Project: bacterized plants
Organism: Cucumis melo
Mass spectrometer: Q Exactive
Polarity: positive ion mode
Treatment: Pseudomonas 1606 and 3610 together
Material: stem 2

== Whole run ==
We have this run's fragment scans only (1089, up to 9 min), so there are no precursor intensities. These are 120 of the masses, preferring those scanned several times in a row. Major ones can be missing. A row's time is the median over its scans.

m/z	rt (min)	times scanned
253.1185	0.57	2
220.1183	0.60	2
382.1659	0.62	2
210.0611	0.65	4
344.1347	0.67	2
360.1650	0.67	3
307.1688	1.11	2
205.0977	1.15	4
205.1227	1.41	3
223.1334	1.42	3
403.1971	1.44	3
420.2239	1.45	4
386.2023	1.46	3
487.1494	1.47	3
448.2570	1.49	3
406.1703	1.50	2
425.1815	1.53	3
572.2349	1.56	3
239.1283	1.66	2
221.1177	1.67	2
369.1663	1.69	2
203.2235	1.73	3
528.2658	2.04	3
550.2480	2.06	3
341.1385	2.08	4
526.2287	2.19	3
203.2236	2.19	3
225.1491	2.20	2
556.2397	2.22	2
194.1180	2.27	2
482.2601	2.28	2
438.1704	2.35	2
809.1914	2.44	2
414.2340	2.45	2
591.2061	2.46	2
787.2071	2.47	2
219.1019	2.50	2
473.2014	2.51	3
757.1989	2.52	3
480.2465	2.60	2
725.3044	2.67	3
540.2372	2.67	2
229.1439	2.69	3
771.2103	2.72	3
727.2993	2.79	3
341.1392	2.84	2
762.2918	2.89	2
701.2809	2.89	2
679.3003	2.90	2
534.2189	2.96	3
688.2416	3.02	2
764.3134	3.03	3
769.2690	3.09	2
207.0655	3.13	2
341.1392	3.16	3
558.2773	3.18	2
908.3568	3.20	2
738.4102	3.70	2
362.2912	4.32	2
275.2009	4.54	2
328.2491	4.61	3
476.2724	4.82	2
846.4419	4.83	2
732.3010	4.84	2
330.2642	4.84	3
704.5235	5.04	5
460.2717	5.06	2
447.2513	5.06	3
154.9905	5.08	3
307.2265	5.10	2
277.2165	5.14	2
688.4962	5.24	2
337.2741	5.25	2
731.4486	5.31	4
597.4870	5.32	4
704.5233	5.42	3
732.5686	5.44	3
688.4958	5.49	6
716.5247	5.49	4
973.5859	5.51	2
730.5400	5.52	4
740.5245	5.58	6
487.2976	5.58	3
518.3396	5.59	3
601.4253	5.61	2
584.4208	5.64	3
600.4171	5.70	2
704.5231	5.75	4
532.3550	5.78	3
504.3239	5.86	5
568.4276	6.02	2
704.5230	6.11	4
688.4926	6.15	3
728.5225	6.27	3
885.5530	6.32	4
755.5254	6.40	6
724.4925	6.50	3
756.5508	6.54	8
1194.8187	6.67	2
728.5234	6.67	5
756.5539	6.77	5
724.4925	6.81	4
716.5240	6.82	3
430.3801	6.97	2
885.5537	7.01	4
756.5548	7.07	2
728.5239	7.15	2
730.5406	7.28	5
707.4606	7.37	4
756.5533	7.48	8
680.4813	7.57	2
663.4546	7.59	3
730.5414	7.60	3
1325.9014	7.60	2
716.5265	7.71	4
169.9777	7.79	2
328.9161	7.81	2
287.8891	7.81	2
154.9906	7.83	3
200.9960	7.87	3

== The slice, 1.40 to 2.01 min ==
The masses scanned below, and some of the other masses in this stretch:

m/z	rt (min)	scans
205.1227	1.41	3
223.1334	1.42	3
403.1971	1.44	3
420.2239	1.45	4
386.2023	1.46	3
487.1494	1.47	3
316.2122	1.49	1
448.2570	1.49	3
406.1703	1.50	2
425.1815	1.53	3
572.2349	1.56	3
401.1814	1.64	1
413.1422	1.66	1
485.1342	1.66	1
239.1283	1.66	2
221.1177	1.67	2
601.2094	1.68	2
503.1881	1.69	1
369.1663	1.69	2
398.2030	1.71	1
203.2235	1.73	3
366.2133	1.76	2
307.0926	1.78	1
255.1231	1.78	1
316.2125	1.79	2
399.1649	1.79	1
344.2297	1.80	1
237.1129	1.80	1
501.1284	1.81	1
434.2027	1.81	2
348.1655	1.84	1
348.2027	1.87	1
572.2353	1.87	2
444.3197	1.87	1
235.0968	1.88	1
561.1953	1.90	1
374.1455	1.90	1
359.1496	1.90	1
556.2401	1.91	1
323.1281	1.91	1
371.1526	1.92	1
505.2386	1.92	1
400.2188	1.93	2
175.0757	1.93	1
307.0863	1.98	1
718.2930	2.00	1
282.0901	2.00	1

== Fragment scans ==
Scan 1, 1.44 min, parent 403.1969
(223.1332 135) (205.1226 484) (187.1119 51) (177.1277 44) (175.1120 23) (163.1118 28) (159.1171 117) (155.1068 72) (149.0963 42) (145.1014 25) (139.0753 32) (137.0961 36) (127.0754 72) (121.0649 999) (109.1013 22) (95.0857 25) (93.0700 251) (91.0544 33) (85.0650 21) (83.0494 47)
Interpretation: Ion C19H31O9+, likely [M+H]+ of C19H30O9; structure open.

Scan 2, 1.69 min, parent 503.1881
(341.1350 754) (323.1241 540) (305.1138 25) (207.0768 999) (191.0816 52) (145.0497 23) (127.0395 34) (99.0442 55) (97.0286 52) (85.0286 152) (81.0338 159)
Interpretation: Assigned ions: 341.1350 C15H21N2O7+, 323.1241 C15H19N2O6+, 207.0768 C10H11N2O3+, 99.0442 C5H7O2+, 85.0286 C4H5O2+, 81.0338 C5H5O+. Ion C21H31N2O12+, likely [M+H]+ of C21H30N2O12; structure open.

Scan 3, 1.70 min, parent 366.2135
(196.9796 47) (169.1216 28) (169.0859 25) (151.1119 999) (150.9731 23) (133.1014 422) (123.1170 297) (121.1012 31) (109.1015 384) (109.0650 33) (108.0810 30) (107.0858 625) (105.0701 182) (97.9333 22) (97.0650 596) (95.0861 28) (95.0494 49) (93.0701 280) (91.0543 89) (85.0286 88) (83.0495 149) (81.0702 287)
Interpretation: Peaks explained: 151.1119 C10H15O+, 107.0858 C8H11+. Ion C16H32NO8+, likely [M+NH4]+ of C16H28O8; structure open.

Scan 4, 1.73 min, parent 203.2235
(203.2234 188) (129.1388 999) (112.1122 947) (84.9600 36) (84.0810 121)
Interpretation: Assigned product ions: 129.1388 C7H17N2+, 84.0810 C5H10N+. [M+H]+ of C10H26N4: Spermine, NCCCNCCCCNCCCN. Likely class: Organonitrogen compounds.
Ranked candidates for C10H26N4 [M+H]+: Spermine, NCCCNCCCCNCCCN: 92%; none of these: 8%

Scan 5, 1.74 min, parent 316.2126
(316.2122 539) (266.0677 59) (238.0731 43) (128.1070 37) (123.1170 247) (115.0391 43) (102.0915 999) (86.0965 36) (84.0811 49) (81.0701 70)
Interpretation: Fragments: 123.1170 C9H15+, 102.0915 C5H12NO+, 84.0811 C5H10N+, 81.0701 C6H9+. Ion C16H30NO5+, likely [M+H]+ of C16H29NO5; structure open. Likely class: Fatty Acyls.
Ranked candidates for C16H29NO5 [M+H]+: COC(=O)CCC(=O)OCCN1C(C)(C)CC(O)CC1(C)C: 11%; CC1(C)CC(OC(=O)CCCC(=O)O)CC(C)(C)N1CCO (in silico): 3%; COC(=O)CCC(=O)OC1CC(C)(C)N(CCO)C(C)(C)C1 (in silico): 3%; none of these: 83%

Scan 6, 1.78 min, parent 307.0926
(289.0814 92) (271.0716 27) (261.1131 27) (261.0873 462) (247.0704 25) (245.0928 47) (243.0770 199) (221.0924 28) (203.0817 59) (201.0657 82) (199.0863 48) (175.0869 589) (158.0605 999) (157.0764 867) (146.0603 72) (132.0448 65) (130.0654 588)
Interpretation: Assigned product ions: 261.0873 C13H13N2O4+, 243.0770 C13H11N2O3+, 175.0869 C10H11N2O+, 158.0605 C10H8NO+, 157.0764 C10H9N2+, 130.0654 C9H8N+. Ion C14H15N2O6+, likely [M+H]+ of C14H14N2O6; structure open.

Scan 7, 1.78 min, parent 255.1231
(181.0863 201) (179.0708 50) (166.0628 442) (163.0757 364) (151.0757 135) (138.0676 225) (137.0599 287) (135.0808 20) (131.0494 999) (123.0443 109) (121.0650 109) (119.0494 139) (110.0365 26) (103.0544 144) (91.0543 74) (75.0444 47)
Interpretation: Ion C13H19O5+, likely [M+H]+ of C13H18O5; structure open.

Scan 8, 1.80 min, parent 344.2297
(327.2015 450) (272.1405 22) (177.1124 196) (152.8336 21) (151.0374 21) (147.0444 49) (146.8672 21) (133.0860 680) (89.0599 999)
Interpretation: Assigned ions: 133.0860 C6H13O3+, 89.0599 C4H9O2+. [M+NH4]+ of C14H30O8: heptaethylene glycol, OCCOCCOCCOCCOCCOCCOCCO.
Ranked candidates for C14H30O8 [M+NH4]+: heptaethylene glycol, OCCOCCOCCOCCOCCOCCOCCO: 95%; none of these: 5%

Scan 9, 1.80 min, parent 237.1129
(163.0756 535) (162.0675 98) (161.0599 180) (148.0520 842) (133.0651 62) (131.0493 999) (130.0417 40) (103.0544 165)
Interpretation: Assigned ions: 163.0756 C10H11O2+, 161.0599 C10H9O2+, 133.0651 C9H9O+, 131.0493 C9H7O+, 103.0544 C8H7+. The ion is C13H17O4+.

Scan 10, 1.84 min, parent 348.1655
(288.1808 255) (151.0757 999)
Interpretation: The ion is C15H26NO8+.

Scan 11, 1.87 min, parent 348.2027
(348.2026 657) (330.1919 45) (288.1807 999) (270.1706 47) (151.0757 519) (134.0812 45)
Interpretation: Formula only (level 4): ion C16H30NO7+; adduct uncertain.

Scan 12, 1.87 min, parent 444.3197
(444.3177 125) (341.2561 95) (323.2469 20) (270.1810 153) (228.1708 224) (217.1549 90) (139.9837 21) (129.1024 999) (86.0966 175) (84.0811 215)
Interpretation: Ion C21H42N5O5+, likely [M+H]+ of C21H41N5O5; structure open.

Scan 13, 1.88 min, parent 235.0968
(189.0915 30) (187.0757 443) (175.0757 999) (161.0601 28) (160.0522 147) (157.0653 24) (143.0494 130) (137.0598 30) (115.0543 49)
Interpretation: Fragment formulas: 187.0757 C12H11O2+, 175.0757 C11H11O2+. The ion is C13H15O4+.

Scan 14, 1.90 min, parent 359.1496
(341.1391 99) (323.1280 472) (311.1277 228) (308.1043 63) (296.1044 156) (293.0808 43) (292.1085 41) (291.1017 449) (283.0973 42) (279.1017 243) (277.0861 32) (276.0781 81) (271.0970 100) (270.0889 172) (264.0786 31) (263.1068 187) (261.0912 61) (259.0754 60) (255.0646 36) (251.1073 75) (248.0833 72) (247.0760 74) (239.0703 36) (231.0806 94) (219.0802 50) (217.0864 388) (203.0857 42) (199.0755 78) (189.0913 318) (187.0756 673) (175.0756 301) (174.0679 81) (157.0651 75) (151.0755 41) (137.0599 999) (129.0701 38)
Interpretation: C20H22O6, seen as [M+H]+. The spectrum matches pinoresinol, O1CC2C(c3ccc(O)c(OC)c3)OCC2C1c1ccc(O)c(OC)c1 (MSI level 2).

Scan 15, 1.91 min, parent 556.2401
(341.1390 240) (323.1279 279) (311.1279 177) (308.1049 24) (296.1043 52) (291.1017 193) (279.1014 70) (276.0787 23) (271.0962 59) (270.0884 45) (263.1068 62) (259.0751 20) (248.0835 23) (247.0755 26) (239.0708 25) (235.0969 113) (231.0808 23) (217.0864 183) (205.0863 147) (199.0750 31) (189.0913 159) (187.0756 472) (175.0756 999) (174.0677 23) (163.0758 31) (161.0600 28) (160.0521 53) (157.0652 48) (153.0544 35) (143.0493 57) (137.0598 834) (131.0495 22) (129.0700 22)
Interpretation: C26H34O12, [M+NH4]+, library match (level 2). SMILES COc1cc(C(O)C2COC(c3ccc(OC4OC(CO)C(O)C(O)C4O)c(OC)c3)C2CO)ccc1O The spectrum does not separate it from Olivil 4'-O-glucoside (COc1cc(C2OCC(O)(Cc3ccc(OC4OC(CO)C(O)C(O)C4O)c(OC)c3)C2CO)ccc1O). Class: Lignans, neolignans and related compounds / Lignan glycosides.

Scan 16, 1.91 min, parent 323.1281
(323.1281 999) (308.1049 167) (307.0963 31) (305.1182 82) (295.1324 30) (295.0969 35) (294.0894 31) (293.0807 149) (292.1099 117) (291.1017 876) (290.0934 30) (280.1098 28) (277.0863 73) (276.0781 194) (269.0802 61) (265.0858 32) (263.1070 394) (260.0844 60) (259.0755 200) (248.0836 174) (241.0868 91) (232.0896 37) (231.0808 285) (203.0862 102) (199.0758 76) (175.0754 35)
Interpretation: Comes out with scan 14, and together they fit one molecule, C20H22O6, as [M+H]+ there and [M+H-2H2O]+ here. So this ion is probably C20H19O4+.

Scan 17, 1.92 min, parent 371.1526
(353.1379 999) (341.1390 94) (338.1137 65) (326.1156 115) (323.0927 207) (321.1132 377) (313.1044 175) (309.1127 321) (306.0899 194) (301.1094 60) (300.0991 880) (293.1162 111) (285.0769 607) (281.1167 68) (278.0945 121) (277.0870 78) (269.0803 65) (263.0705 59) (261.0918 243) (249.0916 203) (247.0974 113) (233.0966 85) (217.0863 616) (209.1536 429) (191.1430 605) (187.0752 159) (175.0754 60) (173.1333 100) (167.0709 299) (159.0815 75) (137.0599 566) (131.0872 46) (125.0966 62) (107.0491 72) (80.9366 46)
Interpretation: Small ions: 167.0709 C9H11O3+, 137.0599 C8H9O2+, 125.0966 C8H13O+, 107.0491 C7H7O+.

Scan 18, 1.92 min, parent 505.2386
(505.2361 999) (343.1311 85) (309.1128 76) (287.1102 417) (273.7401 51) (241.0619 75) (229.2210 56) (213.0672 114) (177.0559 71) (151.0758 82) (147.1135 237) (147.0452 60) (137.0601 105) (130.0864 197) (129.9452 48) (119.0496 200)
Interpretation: Small ions: 151.0758 C9H11O2+, 147.1135 C6H15N2O2+, 137.0601 C8H9O2+, 130.0864 C6H12NO2+.

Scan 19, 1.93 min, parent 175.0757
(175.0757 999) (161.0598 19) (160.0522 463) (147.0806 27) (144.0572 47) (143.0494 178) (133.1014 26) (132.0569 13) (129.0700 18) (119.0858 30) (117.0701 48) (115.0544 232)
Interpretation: Fragment formulas: 161.0598 C10H9O2+, 147.0806 C10H11O+, 143.0494 C10H7O+, 119.0858 C9H11+, 117.0701 C9H9+, 115.0544 C9H7+. The ion is C11H11O2+.

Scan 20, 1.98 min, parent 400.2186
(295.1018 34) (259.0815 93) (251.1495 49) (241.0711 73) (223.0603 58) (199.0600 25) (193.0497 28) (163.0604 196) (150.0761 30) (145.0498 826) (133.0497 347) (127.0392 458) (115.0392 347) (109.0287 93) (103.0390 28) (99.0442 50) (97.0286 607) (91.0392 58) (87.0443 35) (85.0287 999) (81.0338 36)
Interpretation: Fragments: 145.0498 C6H9O4+, 85.0287 C4H5O2+. Ion C16H34NO10+, likely [M+NH4]+ of C16H30O10; structure open. Likely class: Fatty Acyls.
Ranked candidates for C16H30O10 [M+NH4]+: CC(C)CCOC1OC(COC2OCC(O)C(O)C2O)C(O)C(O)C1O: 13%; CCCCCOC1OC(COC2OCC(O)C(O)C2O)C(O)C(O)C1O (in silico): 7%; none of these: 80%

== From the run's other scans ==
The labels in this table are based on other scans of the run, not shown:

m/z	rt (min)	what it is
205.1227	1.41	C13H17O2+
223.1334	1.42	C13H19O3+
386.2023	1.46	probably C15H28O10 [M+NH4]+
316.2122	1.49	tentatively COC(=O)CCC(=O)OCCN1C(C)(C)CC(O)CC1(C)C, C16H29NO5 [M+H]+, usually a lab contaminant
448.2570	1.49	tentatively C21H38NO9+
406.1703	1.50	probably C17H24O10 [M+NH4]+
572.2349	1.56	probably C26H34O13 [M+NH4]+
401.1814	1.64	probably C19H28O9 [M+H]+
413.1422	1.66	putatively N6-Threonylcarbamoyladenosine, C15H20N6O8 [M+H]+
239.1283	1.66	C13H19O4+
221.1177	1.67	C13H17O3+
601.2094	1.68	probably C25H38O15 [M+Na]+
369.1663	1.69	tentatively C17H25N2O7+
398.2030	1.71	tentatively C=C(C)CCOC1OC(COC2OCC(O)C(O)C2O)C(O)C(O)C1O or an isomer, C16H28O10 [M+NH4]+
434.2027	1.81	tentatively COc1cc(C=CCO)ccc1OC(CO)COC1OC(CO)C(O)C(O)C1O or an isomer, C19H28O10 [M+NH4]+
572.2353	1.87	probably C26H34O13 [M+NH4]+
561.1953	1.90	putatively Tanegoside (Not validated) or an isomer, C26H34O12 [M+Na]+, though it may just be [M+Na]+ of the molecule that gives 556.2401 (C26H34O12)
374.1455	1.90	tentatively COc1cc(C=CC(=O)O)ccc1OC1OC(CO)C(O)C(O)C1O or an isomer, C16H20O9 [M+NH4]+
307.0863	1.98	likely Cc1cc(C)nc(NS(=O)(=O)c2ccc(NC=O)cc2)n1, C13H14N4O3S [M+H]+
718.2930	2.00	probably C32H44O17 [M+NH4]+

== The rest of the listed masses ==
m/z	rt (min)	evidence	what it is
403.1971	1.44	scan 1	probably C19H30O9 [M+H]+
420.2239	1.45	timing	probably [M+NH4]+ of the molecule that gives 403.1971 (C19H30O9)
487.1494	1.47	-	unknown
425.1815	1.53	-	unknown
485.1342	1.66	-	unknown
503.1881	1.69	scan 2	probably C21H30N2O12 [M+H]+
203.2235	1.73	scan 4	Spermine, C10H26N4 [M+H]+
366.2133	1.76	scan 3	probably C16H28O8 [M+NH4]+
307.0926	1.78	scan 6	probably C14H14N2O6 [M+H]+
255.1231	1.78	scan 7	probably C13H18O5 [M+H]+
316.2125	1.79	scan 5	probably C16H29NO5 [M+H]+
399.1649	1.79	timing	probably [M+H-H2O]+ of the molecule that gives 434.2027 (tentatively COc1cc(C=CCO)ccc1OC(CO)COC1OC(CO)C(O)C(O)C1O or an isomer)
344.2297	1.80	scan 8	heptaethylene glycol, C14H30O8 [M+NH4]+, usually a lab contaminant
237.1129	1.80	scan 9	C13H17O4+
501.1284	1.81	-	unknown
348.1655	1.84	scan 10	C15H26NO8+
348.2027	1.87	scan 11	C16H30NO7+
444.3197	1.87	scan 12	probably C21H41N5O5 [M+H]+
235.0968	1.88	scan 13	C13H15O4+
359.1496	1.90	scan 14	putatively pinoresinol, C20H22O6 [M+H]+
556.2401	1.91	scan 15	putatively COc1cc(C(O)C2COC(c3ccc(OC4OC(CO)C(O)C(O)C4O)c(OC)c3)C2CO)ccc1O or an isomer, C26H34O12 [M+NH4]+
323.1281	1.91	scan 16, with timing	probably [M+H-2H2O]+ of the molecule that gives 359.1496 (putatively pinoresinol)
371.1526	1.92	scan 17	unknown
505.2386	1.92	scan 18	unknown
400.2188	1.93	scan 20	probably C16H30O10 [M+NH4]+
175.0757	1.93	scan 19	C11H11O2+
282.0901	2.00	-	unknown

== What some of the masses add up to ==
- At 1.44 min, 2 masses probably come from one molecule, C19H30O9: 403.1971 [M+H]+ and 420.2239 [M+NH4]+.
- At 1.81 min, 2 masses probably come from one molecule, tentatively COc1cc(C=CCO)ccc1OC(CO)COC1OC(CO)C(O)C(O)C1O or an isomer (C19H28O10): 434.2027 [M+NH4]+ and 399.1649 [M+H-H2O]+.
- At 1.90 min, 2 masses probably come from one molecule, putatively pinoresinol (C20H22O6): 359.1496 [M+H]+ and 323.1281 [M+H-2H2O]+.